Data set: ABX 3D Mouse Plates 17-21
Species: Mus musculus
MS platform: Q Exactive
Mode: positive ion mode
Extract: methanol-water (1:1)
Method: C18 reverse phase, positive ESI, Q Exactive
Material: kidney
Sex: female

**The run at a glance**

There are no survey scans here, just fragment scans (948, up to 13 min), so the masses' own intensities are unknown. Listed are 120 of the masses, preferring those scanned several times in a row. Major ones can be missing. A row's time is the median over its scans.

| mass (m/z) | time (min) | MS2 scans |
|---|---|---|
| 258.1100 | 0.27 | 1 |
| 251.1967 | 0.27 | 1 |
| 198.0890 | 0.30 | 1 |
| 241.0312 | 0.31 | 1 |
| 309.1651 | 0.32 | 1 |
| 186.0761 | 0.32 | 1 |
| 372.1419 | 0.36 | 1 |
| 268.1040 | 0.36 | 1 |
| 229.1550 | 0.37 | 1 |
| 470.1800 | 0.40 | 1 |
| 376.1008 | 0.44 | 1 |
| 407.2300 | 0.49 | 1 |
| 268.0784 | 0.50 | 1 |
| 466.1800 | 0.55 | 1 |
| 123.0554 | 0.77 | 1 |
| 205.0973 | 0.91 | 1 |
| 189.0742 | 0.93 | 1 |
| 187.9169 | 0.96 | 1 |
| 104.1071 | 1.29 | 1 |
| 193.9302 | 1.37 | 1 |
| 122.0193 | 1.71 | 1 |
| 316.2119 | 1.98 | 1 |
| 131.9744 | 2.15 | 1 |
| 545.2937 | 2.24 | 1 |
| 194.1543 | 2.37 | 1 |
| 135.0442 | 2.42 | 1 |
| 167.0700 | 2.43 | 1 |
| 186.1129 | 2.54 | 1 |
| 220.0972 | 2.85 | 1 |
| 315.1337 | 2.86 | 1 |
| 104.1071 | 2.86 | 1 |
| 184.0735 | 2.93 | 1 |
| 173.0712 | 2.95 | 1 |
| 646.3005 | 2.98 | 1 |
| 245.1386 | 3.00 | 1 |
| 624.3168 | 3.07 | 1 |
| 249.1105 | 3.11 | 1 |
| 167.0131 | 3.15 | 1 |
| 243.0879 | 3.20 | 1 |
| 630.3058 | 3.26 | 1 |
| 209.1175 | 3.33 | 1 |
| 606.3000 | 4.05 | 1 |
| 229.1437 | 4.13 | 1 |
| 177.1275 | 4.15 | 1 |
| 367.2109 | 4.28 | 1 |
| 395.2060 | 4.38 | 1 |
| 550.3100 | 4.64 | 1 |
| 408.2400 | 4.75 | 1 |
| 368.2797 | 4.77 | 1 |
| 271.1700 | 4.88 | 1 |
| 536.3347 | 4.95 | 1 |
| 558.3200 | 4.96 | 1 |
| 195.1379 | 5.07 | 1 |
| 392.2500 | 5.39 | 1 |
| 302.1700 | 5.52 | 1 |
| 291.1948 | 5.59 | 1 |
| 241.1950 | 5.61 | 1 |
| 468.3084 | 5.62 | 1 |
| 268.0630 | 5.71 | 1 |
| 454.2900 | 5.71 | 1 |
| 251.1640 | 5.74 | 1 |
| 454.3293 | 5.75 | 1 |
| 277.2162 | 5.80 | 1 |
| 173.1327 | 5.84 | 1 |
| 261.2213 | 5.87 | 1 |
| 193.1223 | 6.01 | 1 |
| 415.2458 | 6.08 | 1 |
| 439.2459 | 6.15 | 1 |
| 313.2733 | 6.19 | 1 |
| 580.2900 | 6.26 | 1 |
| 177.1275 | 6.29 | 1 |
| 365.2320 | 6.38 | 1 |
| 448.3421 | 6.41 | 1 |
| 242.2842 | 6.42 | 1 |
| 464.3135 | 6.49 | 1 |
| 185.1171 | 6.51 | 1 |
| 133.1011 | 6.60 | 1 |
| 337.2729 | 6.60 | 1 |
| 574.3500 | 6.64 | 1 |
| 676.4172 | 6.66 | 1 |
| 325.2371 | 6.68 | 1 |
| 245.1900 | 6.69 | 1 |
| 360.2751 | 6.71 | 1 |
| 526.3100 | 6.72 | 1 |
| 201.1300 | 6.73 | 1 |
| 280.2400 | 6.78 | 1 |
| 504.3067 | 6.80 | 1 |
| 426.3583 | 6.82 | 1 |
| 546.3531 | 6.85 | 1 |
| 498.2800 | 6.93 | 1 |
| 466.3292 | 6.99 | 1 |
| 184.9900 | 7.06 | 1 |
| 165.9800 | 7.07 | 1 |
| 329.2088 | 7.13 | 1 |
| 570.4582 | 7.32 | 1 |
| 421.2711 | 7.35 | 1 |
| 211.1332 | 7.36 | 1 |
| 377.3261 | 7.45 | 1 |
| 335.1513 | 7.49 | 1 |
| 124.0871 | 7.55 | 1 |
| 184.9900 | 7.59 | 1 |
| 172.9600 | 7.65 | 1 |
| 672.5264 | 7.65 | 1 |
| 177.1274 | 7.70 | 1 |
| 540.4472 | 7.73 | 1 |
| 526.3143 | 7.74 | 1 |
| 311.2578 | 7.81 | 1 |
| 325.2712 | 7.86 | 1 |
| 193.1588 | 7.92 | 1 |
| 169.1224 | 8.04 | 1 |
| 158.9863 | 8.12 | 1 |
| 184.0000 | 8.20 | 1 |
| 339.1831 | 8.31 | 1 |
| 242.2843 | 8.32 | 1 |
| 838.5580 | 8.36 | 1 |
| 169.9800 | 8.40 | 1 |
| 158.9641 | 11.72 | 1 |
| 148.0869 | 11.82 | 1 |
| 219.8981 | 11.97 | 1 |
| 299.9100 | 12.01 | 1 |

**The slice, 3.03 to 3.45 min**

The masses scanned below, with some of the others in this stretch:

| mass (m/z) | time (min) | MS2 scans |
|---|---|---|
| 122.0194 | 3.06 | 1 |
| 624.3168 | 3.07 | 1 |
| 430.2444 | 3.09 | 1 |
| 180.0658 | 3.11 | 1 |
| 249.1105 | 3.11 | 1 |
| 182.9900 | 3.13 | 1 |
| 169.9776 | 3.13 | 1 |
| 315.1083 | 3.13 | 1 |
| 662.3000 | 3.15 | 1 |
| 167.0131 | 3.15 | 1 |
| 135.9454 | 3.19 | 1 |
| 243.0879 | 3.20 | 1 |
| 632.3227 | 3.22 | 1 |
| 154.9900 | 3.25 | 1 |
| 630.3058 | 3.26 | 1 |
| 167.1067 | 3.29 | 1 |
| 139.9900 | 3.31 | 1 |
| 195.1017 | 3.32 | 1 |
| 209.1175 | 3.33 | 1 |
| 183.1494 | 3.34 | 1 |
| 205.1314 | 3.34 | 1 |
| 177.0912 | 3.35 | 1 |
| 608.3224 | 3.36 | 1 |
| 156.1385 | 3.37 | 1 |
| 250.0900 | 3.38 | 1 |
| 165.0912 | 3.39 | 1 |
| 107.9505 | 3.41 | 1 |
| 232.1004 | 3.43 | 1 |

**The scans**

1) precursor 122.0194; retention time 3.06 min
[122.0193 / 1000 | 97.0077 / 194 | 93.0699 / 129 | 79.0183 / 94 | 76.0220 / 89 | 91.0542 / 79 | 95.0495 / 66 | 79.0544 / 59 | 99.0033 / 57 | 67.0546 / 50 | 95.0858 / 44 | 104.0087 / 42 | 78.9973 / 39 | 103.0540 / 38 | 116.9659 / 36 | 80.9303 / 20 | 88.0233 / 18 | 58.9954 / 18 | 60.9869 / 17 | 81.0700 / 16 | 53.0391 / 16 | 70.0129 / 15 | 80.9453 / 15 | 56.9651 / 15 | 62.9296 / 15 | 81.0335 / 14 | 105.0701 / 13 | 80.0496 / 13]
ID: Losses from the precursor: H2O to 104.0087. Formula: undetermined. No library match.

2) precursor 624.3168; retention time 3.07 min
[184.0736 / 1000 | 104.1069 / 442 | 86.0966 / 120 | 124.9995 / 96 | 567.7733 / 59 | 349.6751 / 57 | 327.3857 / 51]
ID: Fragments with one fitting formula: 104.1069 C5H14NO+, 86.0966 C5H12N+. Formula: undetermined. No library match.

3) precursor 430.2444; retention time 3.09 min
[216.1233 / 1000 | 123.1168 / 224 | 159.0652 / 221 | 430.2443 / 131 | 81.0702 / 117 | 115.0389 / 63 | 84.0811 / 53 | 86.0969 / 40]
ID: Likely COC(=O)CCC(=O)OCCN1C(C)(C)CC(OC(=O)CCC(=O)OC)CC1(C)C (C21H35NO8, [M+H]+). Estimated probability 0.77. Class: Carboxylic acids and derivatives.
Peak formulas, by exact mass: m/z 81.0702 C6H9+ | m/z 84.0811 C5H10N+ tetrahydropyridinium (piperidine type) | m/z 86.0969 C5H12N+ | m/z 115.0389 C5H7O3+ (piece *C(=O)CCC(=O)OC) | m/z 123.1168 C9H15+ | m/z 159.0652 C7H11O4+ (piece *CCOC(=O)CCC(=O)OC) | m/z 216.1233 C10H18NO4+ | m/z 430.2443 C21H36NO8+ precursor
Ranked candidates for C21H35NO8 [M+H]+: COC(=O)CCC(=O)OCCN1C(C)(C)CC(OC(=O)CCC(=O)OC)CC1(C)C, p=0.77 | none of these, p=0.23

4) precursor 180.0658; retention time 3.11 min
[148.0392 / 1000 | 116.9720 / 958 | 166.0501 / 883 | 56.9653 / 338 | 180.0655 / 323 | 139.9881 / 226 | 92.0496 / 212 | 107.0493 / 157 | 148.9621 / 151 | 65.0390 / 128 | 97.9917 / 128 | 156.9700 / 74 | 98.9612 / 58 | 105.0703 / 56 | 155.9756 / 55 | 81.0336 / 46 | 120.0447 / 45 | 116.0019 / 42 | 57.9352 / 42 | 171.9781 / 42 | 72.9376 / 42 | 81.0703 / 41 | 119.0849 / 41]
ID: Tentative composition C9H10NO3+. The call may need more than this one scan. Estimated probability 0.59.
Peak formulas, by exact mass: m/z 65.0390 C5H5+ | m/z 81.0336 C5H5O+ | m/z 81.0703 C6H9+ | m/z 92.0496 C6H6N+ | m/z 105.0703 C8H9+ | m/z 107.0493 C7H7O+ | m/z 120.0447 C7H6NO+ | m/z 148.0392 C8H6NO2+ | m/z 166.0501 C8H8NO3+ | m/z 180.0655 C9H10NO3+ precursor
Ranked candidates for C9H9NO3 [M+H]+: N-Acetylanthranilic acid, CC(=O)Nc1ccccc1C(=O)O, p=0.43 | none of these, p=0.57

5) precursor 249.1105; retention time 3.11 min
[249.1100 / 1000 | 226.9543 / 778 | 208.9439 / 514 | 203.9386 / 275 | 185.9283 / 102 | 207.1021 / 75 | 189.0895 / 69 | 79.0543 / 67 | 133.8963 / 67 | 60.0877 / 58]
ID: Reads as inorganic or metal-containing ion. Estimated probability 0.80.

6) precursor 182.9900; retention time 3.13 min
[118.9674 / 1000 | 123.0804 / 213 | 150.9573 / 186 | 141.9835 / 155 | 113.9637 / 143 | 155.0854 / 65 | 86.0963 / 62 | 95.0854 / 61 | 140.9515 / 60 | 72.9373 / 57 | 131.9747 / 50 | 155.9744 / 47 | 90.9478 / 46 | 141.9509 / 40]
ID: Reads as inorganic or metal-containing ion. Estimated probability 0.80.

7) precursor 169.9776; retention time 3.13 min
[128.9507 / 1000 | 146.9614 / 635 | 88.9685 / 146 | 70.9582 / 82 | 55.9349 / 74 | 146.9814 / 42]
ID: Reads as inorganic or metal-containing ion. Estimated probability 0.80.

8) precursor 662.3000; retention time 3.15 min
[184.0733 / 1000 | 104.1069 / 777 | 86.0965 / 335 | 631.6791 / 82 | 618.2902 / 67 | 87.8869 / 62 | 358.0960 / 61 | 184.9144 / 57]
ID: Fragments with one fitting formula: 104.1069 C5H14NO+, 86.0965 C5H12N+. Candidate ion formulas, none certain: C28H49NNaO15+ 0.43. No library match.

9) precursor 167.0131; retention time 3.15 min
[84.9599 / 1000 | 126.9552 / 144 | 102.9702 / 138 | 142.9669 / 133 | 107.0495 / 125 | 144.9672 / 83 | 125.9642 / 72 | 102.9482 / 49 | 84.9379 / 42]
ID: Reads as inorganic or metal-containing ion. Estimated probability 0.80.

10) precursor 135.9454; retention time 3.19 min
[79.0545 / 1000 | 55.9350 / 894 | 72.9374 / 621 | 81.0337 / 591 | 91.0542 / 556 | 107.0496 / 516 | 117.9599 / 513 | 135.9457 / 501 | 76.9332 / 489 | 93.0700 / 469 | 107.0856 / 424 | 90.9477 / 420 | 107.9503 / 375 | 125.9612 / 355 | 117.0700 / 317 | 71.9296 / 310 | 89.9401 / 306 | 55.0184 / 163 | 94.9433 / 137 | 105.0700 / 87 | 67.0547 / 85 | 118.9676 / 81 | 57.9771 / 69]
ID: Reads as inorganic or metal-containing ion. Estimated probability 0.80.

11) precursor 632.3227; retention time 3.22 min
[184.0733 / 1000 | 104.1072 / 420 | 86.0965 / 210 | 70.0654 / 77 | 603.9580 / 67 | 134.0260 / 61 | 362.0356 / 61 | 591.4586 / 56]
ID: Fragments with one fitting formula: 104.1072 C5H14NO+, 86.0965 C5H12N+, 70.0654 C4H8N+. Candidate ion formulas, none certain: C37H46NO8+ 0.36. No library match.

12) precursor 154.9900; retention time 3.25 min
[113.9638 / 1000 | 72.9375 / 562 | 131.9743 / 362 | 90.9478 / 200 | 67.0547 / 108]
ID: Reads as inorganic or metal-containing ion. Estimated probability 0.80.

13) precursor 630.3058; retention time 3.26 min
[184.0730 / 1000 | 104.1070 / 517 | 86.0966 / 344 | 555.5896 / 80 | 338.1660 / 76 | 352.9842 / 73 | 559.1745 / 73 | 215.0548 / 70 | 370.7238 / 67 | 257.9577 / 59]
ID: Fragments with one fitting formula: 104.1070 C5H14NO+, 86.0966 C5H12N+. Candidate ion formulas, none certain: C37H44NO8+ 0.41. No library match.

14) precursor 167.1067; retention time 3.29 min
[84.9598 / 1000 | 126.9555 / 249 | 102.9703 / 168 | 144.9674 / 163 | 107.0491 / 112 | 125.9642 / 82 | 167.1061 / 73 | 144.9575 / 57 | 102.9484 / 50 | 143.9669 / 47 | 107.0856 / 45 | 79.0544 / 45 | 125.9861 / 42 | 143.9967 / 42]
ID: Tentative composition C10H15O2+. The call may need more than this one scan. Some main peaks are unassigned, so the spectrum may be mixed.

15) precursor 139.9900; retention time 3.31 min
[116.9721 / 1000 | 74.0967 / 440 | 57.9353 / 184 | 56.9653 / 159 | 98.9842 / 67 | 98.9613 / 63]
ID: Reads as inorganic or metal-containing ion. Estimated probability 0.80.

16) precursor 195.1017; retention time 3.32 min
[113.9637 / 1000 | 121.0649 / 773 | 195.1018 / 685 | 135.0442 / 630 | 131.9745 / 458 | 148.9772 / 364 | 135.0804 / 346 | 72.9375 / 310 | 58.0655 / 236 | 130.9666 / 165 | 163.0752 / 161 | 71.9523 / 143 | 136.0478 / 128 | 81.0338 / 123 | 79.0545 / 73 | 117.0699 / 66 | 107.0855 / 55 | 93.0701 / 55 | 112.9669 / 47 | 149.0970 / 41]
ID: Tentative composition C11H15O3+.

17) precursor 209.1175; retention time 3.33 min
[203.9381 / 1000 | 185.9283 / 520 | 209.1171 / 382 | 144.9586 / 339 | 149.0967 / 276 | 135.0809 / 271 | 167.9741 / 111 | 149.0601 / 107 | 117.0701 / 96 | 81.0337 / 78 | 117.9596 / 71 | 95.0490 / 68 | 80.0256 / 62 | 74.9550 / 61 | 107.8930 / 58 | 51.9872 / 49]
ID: The ion is C12H17O3+. This scan alone may not settle the call. Some main peaks are unassigned, so the spectrum may be mixed.

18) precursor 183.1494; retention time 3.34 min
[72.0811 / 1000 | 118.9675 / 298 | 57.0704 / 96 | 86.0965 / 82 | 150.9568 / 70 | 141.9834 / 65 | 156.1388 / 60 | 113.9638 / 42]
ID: Tentative composition C10H19N2O+. Estimated probability 0.85.
Peak formulas, by exact mass: m/z 57.0704 C4H9+ | m/z 72.0811 C4H10N+ | m/z 86.0965 C5H12N+ | m/z 156.1388 C9H18NO+

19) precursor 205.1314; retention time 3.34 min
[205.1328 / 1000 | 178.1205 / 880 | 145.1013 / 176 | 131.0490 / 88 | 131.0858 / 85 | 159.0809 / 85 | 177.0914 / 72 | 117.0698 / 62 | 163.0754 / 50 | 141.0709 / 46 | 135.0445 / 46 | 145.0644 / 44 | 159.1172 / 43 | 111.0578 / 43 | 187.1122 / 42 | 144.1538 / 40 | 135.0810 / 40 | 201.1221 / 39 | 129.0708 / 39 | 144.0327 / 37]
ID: Tentative composition C10H18N2NaO+. Estimated probability 0.73.
Peak formulas, by exact mass: m/z 117.0698 C9H9+ | m/z 131.0858 C10H11+ | m/z 135.0810 C9H11O+ | m/z 178.1205 C9H17NNaO+ | m/z 205.1328 C10H18N2NaO+ precursor

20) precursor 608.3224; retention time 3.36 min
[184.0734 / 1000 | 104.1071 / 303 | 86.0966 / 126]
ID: Fragments with one fitting formula: 104.1071 C5H14NO+, 86.0966 C5H12N+. Formula: undetermined. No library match.

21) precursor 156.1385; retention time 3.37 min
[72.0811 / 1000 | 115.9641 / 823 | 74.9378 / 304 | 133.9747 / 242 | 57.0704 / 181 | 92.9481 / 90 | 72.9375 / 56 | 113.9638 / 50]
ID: Ion C9H18NO+, likely [M+H]+ of C9H17NO; structure open. Some main peaks are unassigned, so the spectrum may be mixed.

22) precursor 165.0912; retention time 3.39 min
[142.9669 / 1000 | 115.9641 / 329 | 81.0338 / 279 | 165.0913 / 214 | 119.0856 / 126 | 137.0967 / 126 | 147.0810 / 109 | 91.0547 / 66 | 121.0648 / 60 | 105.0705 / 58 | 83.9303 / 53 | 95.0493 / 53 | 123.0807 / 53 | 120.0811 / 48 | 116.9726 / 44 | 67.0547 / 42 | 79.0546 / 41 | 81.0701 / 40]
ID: The ion is C10H13O2+. Some main peaks are unassigned, so the spectrum may be mixed.

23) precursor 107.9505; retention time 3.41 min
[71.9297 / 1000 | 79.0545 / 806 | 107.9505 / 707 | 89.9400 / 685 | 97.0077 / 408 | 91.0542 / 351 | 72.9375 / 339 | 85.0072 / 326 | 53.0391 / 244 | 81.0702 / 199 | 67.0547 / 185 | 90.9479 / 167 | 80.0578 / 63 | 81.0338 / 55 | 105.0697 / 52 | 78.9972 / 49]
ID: Reads as iron adduct ion (FeH4O3+). Estimated probability 0.97.

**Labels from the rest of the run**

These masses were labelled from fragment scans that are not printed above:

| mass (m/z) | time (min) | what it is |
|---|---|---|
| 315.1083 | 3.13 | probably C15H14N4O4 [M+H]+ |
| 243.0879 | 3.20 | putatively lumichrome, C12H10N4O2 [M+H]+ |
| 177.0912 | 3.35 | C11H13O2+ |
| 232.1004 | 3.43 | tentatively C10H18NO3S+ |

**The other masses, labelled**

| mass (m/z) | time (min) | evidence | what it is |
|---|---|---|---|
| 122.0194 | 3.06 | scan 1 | not assigned |
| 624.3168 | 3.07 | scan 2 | not assigned |
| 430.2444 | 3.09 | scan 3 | likely COC(=O)CCC(=O)OCCN1C(C)(C)CC(OC(=O)CCC(=O)OC)CC1(C)C, C21H35NO8 [M+H]+, usually a lab contaminant |
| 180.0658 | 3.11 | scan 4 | tentatively C9H10NO3+ |
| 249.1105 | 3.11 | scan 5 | probably an inorganic or metal-containing ion |
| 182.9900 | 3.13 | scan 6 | probably an inorganic or metal-containing ion |
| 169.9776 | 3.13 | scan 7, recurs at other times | probably an inorganic or metal-containing ion (perhaps background, or a peak's tail) |
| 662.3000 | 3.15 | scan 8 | not assigned |
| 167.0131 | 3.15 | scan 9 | probably an inorganic or metal-containing ion |
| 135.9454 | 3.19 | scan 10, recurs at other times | probably an inorganic or metal-containing ion (perhaps background, or a peak's tail) |
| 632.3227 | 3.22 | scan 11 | not assigned |
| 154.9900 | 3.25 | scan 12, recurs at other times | probably an inorganic or metal-containing ion (perhaps background, or a peak's tail) |
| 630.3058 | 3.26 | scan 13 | not assigned |
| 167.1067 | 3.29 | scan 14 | tentatively C10H15O2+ (the spectrum may be mixed) |
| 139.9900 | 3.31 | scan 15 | probably an inorganic or metal-containing ion |
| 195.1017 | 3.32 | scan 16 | tentatively C11H15O3+ |
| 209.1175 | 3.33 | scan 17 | probably C12H17O3+ (the spectrum may be mixed) |
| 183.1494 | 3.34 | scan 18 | tentatively C10H19N2O+ |
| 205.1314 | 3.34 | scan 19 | tentatively C10H18N2NaO+ |
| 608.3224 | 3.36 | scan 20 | not assigned |
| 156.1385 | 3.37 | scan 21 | probably C9H17NO [M+H]+ (the spectrum may be mixed) |
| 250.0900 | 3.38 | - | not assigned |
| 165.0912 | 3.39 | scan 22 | probably C10H13O2+ (the spectrum may be mixed) |
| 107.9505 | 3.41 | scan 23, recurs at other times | probably an iron adduct ion (perhaps background, or a peak's tail) |